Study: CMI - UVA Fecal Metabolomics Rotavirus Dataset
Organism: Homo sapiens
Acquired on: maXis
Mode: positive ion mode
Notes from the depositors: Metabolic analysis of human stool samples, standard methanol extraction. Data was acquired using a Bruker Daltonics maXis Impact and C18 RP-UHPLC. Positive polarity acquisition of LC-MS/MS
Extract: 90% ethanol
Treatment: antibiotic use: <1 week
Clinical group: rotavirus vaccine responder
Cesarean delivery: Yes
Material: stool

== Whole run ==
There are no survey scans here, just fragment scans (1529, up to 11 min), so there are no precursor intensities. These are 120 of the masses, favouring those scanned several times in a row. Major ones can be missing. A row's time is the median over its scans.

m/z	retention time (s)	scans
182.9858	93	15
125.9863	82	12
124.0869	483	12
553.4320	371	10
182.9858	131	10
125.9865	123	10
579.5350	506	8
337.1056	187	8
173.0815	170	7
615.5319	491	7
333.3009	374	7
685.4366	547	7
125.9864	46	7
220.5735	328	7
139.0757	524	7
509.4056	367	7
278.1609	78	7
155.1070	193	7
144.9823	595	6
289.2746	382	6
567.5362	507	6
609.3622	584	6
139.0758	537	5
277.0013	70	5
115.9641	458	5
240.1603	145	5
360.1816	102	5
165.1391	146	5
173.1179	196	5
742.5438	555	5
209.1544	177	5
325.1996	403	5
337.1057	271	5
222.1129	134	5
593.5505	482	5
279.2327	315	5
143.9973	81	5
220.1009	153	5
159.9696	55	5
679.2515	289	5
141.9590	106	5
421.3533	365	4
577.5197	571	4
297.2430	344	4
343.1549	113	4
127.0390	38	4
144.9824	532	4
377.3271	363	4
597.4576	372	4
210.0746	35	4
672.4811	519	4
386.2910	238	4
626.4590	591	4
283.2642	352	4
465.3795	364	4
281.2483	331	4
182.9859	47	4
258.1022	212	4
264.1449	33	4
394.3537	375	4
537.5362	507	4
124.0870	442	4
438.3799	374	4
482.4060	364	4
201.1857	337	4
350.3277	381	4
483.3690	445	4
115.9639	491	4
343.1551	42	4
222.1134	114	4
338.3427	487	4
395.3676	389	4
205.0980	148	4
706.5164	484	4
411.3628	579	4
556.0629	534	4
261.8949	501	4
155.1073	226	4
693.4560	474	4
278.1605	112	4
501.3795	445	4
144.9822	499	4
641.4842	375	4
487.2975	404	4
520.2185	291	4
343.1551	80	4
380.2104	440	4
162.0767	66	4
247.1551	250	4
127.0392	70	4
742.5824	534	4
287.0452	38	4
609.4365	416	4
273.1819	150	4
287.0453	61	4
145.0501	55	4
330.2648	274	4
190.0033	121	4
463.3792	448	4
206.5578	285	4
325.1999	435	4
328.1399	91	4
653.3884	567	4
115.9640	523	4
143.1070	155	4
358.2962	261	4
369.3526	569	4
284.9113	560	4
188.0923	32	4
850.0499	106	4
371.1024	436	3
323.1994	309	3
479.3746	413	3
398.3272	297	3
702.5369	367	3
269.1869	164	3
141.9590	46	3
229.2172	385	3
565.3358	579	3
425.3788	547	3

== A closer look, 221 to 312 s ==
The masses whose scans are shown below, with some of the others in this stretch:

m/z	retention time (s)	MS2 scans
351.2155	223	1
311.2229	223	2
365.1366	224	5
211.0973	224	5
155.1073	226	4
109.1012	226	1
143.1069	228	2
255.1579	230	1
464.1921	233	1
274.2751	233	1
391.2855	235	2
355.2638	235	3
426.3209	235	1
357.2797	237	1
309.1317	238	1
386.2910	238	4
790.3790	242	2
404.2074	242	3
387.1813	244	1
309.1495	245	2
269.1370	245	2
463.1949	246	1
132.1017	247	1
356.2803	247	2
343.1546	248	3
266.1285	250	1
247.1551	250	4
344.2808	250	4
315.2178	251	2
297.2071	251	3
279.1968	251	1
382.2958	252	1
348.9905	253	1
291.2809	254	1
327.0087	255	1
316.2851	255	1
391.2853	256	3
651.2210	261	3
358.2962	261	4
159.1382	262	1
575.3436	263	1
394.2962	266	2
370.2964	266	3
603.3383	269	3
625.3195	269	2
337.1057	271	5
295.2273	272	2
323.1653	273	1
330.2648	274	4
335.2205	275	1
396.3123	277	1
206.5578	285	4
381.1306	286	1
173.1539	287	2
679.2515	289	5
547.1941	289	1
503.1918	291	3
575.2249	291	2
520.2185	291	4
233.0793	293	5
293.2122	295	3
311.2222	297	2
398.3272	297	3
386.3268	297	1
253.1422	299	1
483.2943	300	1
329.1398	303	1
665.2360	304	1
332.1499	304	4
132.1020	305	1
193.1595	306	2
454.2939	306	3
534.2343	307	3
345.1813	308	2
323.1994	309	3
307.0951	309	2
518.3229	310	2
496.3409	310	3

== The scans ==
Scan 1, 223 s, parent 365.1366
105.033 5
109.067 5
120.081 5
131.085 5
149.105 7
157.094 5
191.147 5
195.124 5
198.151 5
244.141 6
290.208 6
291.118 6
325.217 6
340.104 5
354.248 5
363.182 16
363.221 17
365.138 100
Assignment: By mass alone: 120.081 C8H10N+.

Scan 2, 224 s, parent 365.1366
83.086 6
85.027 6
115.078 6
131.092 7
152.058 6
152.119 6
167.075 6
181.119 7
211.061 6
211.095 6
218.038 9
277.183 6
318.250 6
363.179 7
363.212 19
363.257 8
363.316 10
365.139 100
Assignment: By mass alone: 83.086 C6H11+.

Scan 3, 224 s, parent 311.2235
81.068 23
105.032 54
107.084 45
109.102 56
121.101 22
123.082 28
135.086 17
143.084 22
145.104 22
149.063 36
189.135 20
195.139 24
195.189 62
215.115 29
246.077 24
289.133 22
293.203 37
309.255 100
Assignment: Composition C18H31O4+; not identified further. A better scan would help confirm this. Much of the strong signal is not assigned to this ion.

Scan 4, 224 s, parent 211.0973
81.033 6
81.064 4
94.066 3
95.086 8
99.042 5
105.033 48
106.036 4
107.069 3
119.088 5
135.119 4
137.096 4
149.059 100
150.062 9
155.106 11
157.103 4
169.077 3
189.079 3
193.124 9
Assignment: Likely formula C11H14O4 ([M+H]+, ion C11H15O4+). A better scan would help confirm this. Confidence 0.89.
Fragment ions:
- 81.033 C5H5O+
- 95.086 C7H11+
- 105.033 C7H5O+
- 149.059 C9H9O2+ (C2H6O2 lost)
- 155.106 C9H15O2+ (C2O2 lost)
Possible structures for C11H14O4 [M+H]+ (probability):
- 2-(2-Hydroxyethoxy)ethyl benzoate, O=C(OCCOCCO)c1ccccc1 0.31
- 2-(methoxymethoxy)ethyl benzoate, COCOCCOC(=O)c1ccccc1 0.21
- something else 0.48

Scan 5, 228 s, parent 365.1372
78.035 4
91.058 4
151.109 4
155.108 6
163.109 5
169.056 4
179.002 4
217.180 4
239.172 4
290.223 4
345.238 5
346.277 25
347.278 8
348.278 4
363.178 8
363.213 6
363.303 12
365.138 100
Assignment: Ion formula probably C20H22NaO5+. A better scan would help confirm this.

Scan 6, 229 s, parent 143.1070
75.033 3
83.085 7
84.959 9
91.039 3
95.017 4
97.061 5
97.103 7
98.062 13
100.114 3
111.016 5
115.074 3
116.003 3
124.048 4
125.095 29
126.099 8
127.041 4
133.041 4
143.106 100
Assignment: Composition C8H15O2+; not identified further.

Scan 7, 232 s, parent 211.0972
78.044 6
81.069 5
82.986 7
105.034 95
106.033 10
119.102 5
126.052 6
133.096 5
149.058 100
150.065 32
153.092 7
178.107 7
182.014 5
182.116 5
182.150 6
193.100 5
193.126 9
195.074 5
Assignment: Composition C11H15O4+; not identified further. A better scan would help confirm this. Much of the strong signal is not assigned to this ion.

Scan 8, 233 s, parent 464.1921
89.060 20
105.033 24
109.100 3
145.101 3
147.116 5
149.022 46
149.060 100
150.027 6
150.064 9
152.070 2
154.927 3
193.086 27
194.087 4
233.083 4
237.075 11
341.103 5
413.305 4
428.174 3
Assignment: Likely formula C23H26O9 ([M+NH4]+, ion C23H30NO9+). Confidence 0.97. Likely class: Benzene and substituted derivatives.
Fragment ions:
- 89.060 C4H9O2+
- 105.033 C7H5O+
- 147.116 C11H15+
- 149.060 C9H9O2+
- 193.086 C11H13O3+
- 237.075 C12H13O5+
Possible structures for C23H26O9 [M+NH4]+ (probability):
- O=C(OCCOCCOC(=O)c1ccccc1C(=O)OCCOCCO)c1ccccc1 (in silico) 0.23
- something else 0.77

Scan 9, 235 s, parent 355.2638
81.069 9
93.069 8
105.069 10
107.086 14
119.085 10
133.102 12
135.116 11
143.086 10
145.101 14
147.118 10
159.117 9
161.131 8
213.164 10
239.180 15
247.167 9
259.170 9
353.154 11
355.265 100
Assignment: Likely formula C24H38O4 ([M+H-2H2O]+, ion C24H35O2+). Confidence 0.74.
Fragment ions:
- 107.086 C8H11+
- 119.085 C9H11+
- 133.102 C10H13+
- 135.116 C10H15+
- 143.086 C11H11+
- 145.101 C11H13+
- 147.118 C11H15+
- 159.117 C12H15+
- 213.164 C16H21+
- 239.180 C18H23+
- 259.170 C17H23O2+ (C7H12 lost)
- 355.265 C24H35O2+ precursor
Possible structures for C24H38O4 [M+H-2H2O]+ (probability):
- Apocholic acid, CC(CCC(=O)O)C1CCC2=C3CCC4CC(O)CCC4(C)C3CC(O)C21C 0.16
- CC(CCC(=O)O)C1CCC2C3C(O)CC4CCC=CC4(C)C3CC(O)C12C 0.10
- something else 0.74

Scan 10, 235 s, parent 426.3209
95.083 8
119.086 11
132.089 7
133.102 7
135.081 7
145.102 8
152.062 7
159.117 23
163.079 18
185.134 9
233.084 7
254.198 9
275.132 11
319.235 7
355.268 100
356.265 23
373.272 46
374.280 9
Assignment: By mass alone: 159.117 C12H15+, 145.102 C11H13+, 135.081 C9H11O+, 133.102 C10H13+, 119.086 C9H11+.

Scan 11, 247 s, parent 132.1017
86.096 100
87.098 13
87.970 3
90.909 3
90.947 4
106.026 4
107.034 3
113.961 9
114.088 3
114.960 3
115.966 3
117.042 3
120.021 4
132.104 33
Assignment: Likely formula C6H13NO2 ([M+H]+, ion C6H14NO2+). A better scan would help confirm this. Confidence 0.93.
Fragment ions:
- 86.096 C5H12N+ (CH2O2 lost)
- 132.104 C6H14NO2+ precursor
Possible structures for C6H13NO2 [M+H]+ (probability):
- Leucine, CC(C)CC(N)C(=O)O 0.47
- Isoleucine, CCC(C)C(N)C(=O)O 0.06
- something else 0.47

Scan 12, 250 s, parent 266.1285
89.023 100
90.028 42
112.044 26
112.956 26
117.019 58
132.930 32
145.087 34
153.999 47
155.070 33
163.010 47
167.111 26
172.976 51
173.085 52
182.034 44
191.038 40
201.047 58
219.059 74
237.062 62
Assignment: By mass alone: 145.087 C7H13O3+.

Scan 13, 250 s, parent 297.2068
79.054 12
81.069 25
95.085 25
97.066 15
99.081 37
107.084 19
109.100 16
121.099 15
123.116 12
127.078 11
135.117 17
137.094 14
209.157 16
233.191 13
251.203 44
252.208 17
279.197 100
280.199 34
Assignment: Composition C17H29O4+; not identified further. Confidence 0.98.
Fragment ions:
- 79.054 C6H7+
- 81.069 C6H9+
- 95.085 C7H11+
- 97.066 C6H9O+
- 99.081 C6H11O+
- 123.116 C9H15+
- 135.117 C10H15+
- 233.191 C16H25O+ (CH2O2 + H2O lost)
- 279.197 C17H27O3+ (H2O lost)

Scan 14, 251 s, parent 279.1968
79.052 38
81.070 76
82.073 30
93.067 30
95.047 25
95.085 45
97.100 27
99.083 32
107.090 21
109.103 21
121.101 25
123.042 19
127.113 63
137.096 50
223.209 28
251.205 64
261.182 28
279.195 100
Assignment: Composition C17H27O3+; not identified further.

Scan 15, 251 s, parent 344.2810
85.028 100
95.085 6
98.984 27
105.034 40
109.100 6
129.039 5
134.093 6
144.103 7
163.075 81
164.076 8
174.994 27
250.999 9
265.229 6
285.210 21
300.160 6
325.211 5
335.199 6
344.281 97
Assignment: Composition C19H38NO4+; not identified further. Confidence 0.95.
Fragment ions:
- 85.028 C4H5O2+
- 95.085 C7H11+
- 105.034 C7H5O+
- 109.100 C8H13+
- 163.075 C10H11O2+
- 344.281 C19H38NO4+ precursor

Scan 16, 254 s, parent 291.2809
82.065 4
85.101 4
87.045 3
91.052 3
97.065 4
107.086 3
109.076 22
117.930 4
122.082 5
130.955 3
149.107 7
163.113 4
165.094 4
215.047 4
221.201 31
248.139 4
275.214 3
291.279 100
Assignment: Tentative formulas, best first: C19H35N2+, score 0.31. By mass alone: 109.076 C6H9N2+, 107.086 C8H11+, 87.045 C4H7O2+, 85.101 C6H13+, 82.065 C5H8N+.

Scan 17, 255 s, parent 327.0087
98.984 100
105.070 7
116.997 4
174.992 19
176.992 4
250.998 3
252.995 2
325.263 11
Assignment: Ion formula probably C9H19Cl3O4P+. Confidence 0.70. Likely class: Organic phosphoric acids and derivatives.
Fragment ions:
- 105.070 C8H9+

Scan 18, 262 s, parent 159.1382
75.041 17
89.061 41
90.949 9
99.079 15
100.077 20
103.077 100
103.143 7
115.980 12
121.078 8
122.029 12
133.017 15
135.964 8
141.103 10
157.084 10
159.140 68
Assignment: Likely formula C9H18O2 ([M+H]+, ion C9H19O2+).

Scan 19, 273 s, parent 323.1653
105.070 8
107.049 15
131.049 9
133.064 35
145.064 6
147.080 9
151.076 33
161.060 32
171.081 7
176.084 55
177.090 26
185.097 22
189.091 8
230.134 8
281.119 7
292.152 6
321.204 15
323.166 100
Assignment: Composition C21H23O3+; not identified further. Confidence 0.94.
Fragment ions:
- 105.070 C8H9+
- 107.049 C7H7O+
- 131.049 C9H7O+
- 133.064 C9H9O+
- 147.080 C10H11O+
- 151.076 C9H11O2+
- 161.060 C10H9O2+
- 171.081 C12H11O+
- 176.084 C11H12O2+•
- 185.097 C13H13O+
- 189.091 C12H13O2+
- 281.119 C18H17O3+ (C3H6 lost)
- 323.166 C21H23O3+ precursor

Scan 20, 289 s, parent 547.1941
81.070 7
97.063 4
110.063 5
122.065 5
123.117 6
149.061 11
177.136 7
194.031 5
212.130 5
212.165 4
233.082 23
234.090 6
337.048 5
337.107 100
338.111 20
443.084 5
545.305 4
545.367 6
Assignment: By mass alone: 123.117 C9H15+, 81.070 C6H9+.

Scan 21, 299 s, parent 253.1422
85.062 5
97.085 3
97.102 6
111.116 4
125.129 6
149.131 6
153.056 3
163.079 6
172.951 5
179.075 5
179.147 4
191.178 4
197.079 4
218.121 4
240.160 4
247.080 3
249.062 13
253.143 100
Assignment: Ion formula probably C12H22NaO4+. A better scan would help confirm this.

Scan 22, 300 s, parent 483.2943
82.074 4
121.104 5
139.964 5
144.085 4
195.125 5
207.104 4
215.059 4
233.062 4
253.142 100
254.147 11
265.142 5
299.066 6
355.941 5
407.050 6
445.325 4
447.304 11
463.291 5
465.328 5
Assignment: [2M+Na]+ of C12H22O4; best candidate, uncertain: Dibutyl succinate, CCCCOC(=O)CCC(=O)OCCCC. Another ion of the same compound would help confirm this. Confidence 0.69.
Fragment ions:
- 253.142 C12H22NaO4+
- 265.142 C13H22NaO4+

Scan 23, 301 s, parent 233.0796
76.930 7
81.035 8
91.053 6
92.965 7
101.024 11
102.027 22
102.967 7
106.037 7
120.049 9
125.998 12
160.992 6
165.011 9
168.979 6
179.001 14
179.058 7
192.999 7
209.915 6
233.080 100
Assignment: Ion formula probably C11H14NaO4+. A better scan would help confirm this.

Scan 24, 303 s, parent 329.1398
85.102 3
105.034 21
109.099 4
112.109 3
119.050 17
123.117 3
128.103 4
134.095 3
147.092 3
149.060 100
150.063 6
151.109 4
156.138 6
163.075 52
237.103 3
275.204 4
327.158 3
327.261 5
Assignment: [M+H]+ of C19H20O5; best candidate, uncertain: 2-(2-benzoyloxyethoxy)ethyl 4-methylbenzoate, Cc1ccc(C(=O)OCCOCCOC(=O)c2ccccc2)cc1. Confidence 0.57. Likely class: Benzene and substituted derivatives.
Fragment ions:
- 105.034 C7H5O+
- 119.050 C8H7O+
- 149.060 C9H9O2+
- 163.075 C10H11O2+
Possible structures for C19H20O5 [M+H]+ (probability):
- 2-(2-benzoyloxyethoxy)ethyl 4-methylbenzoate, Cc1ccc(C(=O)OCCOCCOC(=O)c2ccccc2)cc1 0.57
- something else 0.43

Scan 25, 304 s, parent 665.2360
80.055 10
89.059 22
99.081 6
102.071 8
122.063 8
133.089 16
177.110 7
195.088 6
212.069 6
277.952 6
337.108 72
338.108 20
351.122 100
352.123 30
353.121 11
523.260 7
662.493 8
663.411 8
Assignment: By mass alone: 99.081 C6H11O+, 89.059 C4H9O2+.

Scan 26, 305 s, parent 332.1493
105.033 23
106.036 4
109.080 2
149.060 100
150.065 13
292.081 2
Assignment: [M+NH4]+ of C18H18O5: Diethylene glycol dibenzoate, O=C(OCCOCCOC(=O)c1ccccc1)c1ccccc1. A better scan would help confirm this. Confidence 0.91.
Fragment ions:
- 105.033 C7H5O+ benzoyl
- 149.060 C9H9O2+
Possible structures for C18H18O5 [M+NH4]+ (probability):
- Diethylene glycol dibenzoate, O=C(OCCOCCOC(=O)c1ccccc1)c1ccccc1 0.91
- something else 0.09

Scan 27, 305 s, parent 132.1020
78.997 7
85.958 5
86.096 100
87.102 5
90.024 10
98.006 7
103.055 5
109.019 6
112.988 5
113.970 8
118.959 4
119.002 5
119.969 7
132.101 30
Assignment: Composition C6H14NO2+; not identified further.

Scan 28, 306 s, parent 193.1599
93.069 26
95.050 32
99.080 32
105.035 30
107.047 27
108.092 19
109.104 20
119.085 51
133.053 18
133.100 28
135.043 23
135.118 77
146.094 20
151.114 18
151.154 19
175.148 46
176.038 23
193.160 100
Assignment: Composition C13H21O+; not identified further. A better scan would help confirm this.

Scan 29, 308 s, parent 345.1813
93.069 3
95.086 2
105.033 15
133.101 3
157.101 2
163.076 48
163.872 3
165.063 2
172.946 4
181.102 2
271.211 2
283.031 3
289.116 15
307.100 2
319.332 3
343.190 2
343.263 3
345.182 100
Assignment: Ion formula probably C19H25N2O4+. Confidence 0.84.
Fragment ions:
- 93.069 C7H9+
- 95.086 C7H11+
- 105.033 C7H5O+
- 133.101 C10H13+
- 157.101 C12H13+
- 163.076 C10H11O2+
- 181.102 C14H13+
- 345.182 C19H25N2O4+ precursor

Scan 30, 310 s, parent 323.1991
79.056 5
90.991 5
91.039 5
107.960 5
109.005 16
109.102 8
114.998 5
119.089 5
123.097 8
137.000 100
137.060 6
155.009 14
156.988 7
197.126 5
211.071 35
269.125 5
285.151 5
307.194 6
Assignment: Ion formula probably C15H32O5P+. Confidence 0.60.
Fragment ions:
- 109.005 C2H6O3P+
- 109.102 C8H13+
- 137.000 C3H6O4P+
- 137.060 C8H9O2+
Possible structures for C15H31O5P [M+H]+ (probability):
- (1-dodecoxy-1-oxopropan-2-yl)phosphonic acid, CCCCCCCCCCCCOC(=O)C(C)P(=O)(O)O 0.14
- [1-oxo-1-(5-propylnonan-5-yloxy)propan-2-yl]phosphonic acid, CCCCC(CCC)(CCCC)OC(=O)C(C)P(=O)(O)O 0.06
- butyl 3-[bis[(2-methylpropan-2-yl)oxy]phosphoryl]propanoate, CCCCOC(=O)CCP(=O)(OC(C)(C)C)OC(C)(C)C 0.06
- (3-dodecoxy-3-oxopropyl)phosphonic acid, CCCCCCCCCCCCOC(=O)CCP(=O)(O)O 0.05
- something else 0.69

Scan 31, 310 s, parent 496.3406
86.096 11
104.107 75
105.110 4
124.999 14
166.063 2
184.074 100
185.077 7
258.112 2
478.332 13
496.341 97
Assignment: Lipid: LPC 16:0 (C24H50NO7P, [M+H]+).
Fragment ions:
- 86.096 C5H12N+
- 104.107 C5H14NO+
- 124.999 C2H6O4P+
- 184.074 C5H15NO4P+
- 496.341 C24H51NO7P+ precursor

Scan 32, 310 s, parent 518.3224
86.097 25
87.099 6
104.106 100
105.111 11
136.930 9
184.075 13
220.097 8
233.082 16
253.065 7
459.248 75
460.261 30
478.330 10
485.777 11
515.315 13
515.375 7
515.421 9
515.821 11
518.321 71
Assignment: Appears at about the same time as scan 31, and together they fit one molecule, C24H50NO7P, as [M+H]+ there and [M+Na]+ here. Probably LPC 16:0, C24H50NO7P, as [M+Na]+. Confidence 0.90.
Fragment ions:
- 86.097 C5H12N+
- 104.106 C5H14NO+
- 184.075 C5H15NO4P+
- 220.097 C12H14NO3+
- 459.248 C21H41NaO7P+ (C3H9N lost)
- 478.330 C24H49NO6P+ (HNaO lost)
- 518.321 C24H50NNaO7P+ precursor

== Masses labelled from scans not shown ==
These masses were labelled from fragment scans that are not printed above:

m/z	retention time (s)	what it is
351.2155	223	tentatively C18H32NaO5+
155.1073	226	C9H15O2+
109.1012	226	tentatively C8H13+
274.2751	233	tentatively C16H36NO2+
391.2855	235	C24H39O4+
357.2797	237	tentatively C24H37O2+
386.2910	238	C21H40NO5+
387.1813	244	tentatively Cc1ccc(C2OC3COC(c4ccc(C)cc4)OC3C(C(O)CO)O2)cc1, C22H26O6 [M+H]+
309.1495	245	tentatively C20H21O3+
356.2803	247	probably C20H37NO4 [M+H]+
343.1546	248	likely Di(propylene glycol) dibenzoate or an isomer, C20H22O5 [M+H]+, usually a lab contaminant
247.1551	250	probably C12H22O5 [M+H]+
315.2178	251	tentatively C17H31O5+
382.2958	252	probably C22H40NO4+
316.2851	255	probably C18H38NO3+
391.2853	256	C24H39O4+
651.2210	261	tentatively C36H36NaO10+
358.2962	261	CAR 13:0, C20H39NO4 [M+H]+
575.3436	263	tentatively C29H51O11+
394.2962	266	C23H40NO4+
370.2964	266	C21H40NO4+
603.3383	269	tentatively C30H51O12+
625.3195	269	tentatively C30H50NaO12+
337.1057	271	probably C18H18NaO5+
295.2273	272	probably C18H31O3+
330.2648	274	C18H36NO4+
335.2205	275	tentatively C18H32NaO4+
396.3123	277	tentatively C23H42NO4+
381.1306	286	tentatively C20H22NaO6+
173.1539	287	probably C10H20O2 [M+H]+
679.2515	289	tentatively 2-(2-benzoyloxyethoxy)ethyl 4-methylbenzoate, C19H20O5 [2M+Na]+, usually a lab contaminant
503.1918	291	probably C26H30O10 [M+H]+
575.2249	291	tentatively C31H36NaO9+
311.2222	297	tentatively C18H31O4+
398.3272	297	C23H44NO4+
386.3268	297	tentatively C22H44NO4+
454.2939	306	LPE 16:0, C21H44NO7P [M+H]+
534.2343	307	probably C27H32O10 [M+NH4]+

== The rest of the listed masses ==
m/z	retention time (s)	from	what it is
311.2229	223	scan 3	probably C18H31O4+ (the spectrum may be mixed)
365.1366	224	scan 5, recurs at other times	tentatively C20H22NaO5+ (perhaps background, or a peak's tail)
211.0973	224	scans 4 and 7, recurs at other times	probably C11H14O4 [M+H]+ (perhaps background, or a peak's tail)
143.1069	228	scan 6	probably C8H15O2+
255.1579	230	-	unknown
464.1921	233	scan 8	probably C23H26O9 [M+NH4]+
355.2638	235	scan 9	probably C24H38O4 [M+H-2H2O]+
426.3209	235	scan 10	unknown
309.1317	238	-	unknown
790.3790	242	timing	probably [2M+NH4]+ of the molecule that gives 387.1813 (C22H26O6)
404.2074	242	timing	probably [M+NH4]+ of the molecule that gives 387.1813 (C22H26O6)
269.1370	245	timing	probably [M+Na]+ of the molecule that gives 247.1551 (C12H22O5)
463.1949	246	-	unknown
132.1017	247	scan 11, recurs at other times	probably C6H13NO2 [M+H]+ (perhaps background, or a peak's tail)
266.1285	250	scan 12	unknown
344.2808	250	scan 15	C19H38NO4+
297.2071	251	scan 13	C17H29O4+
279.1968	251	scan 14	probably C17H27O3+
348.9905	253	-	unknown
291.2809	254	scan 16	unknown
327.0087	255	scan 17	tentatively C9H19Cl3O4P+
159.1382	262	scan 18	probably C9H18O2 [M+H]+
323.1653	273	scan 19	C21H23O3+
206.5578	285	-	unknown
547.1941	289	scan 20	unknown
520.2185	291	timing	probably [M+NH4]+ of the molecule that gives 503.1918 (C26H30O10)
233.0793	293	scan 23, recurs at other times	tentatively C11H14NaO4+ (perhaps background, or a peak's tail)
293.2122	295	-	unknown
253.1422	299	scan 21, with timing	probably [M+Na]+ of the molecule that gives 483.2943 (tentatively Dibutyl succinate), usually a lab contaminant
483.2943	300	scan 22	tentatively Dibutyl succinate, C12H22O4 [2M+Na]+, usually a lab contaminant
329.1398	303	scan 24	tentatively 2-(2-benzoyloxyethoxy)ethyl 4-methylbenzoate, C19H20O5 [M+H]+, usually a lab contaminant
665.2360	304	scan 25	unknown
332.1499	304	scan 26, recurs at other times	likely Diethylene glycol dibenzoate, C18H18O5 [M+NH4]+, usually a lab contaminant (perhaps background, or a peak's tail)
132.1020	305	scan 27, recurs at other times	probably C6H14NO2+ (perhaps background, or a peak's tail)
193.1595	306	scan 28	probably C13H21O+
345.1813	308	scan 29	tentatively C19H25N2O4+
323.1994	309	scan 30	tentatively C15H32O5P+
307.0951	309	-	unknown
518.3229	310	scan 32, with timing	probably [M+Na]+ of the molecule that gives 496.3409 (LPC 16:0)
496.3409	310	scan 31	LPC 16:0, C24H50NO7P [M+H]+

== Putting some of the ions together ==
- At 244 s, 3 masses probably come from one molecule, tentatively Cc1ccc(C2OC3COC(c4ccc(C)cc4)OC3C(C(O)CO)O2)cc1 (C22H26O6): 387.1813 [M+H]+, 404.2074 [M+NH4]+ and 790.3790 [2M+NH4]+.
- At 250 s, 2 masses probably come from one molecule, C12H22O5: 247.1551 [M+H]+ and 269.1370 [M+Na]+.
- At 291 s, 2 masses probably come from one molecule, C26H30O10: 503.1918 [M+H]+ and 520.2185 [M+NH4]+.
- At 300 s, 2 masses probably come from one molecule, tentatively Dibutyl succinate (C12H22O4), usually a lab contaminant: 483.2943 [2M+Na]+ and 253.1422 [M+Na]+.
- At 310 s, 2 masses probably come from one molecule, LPC 16:0 (C24H50NO7P): 496.3409 [M+H]+ and 518.3229 [M+Na]+.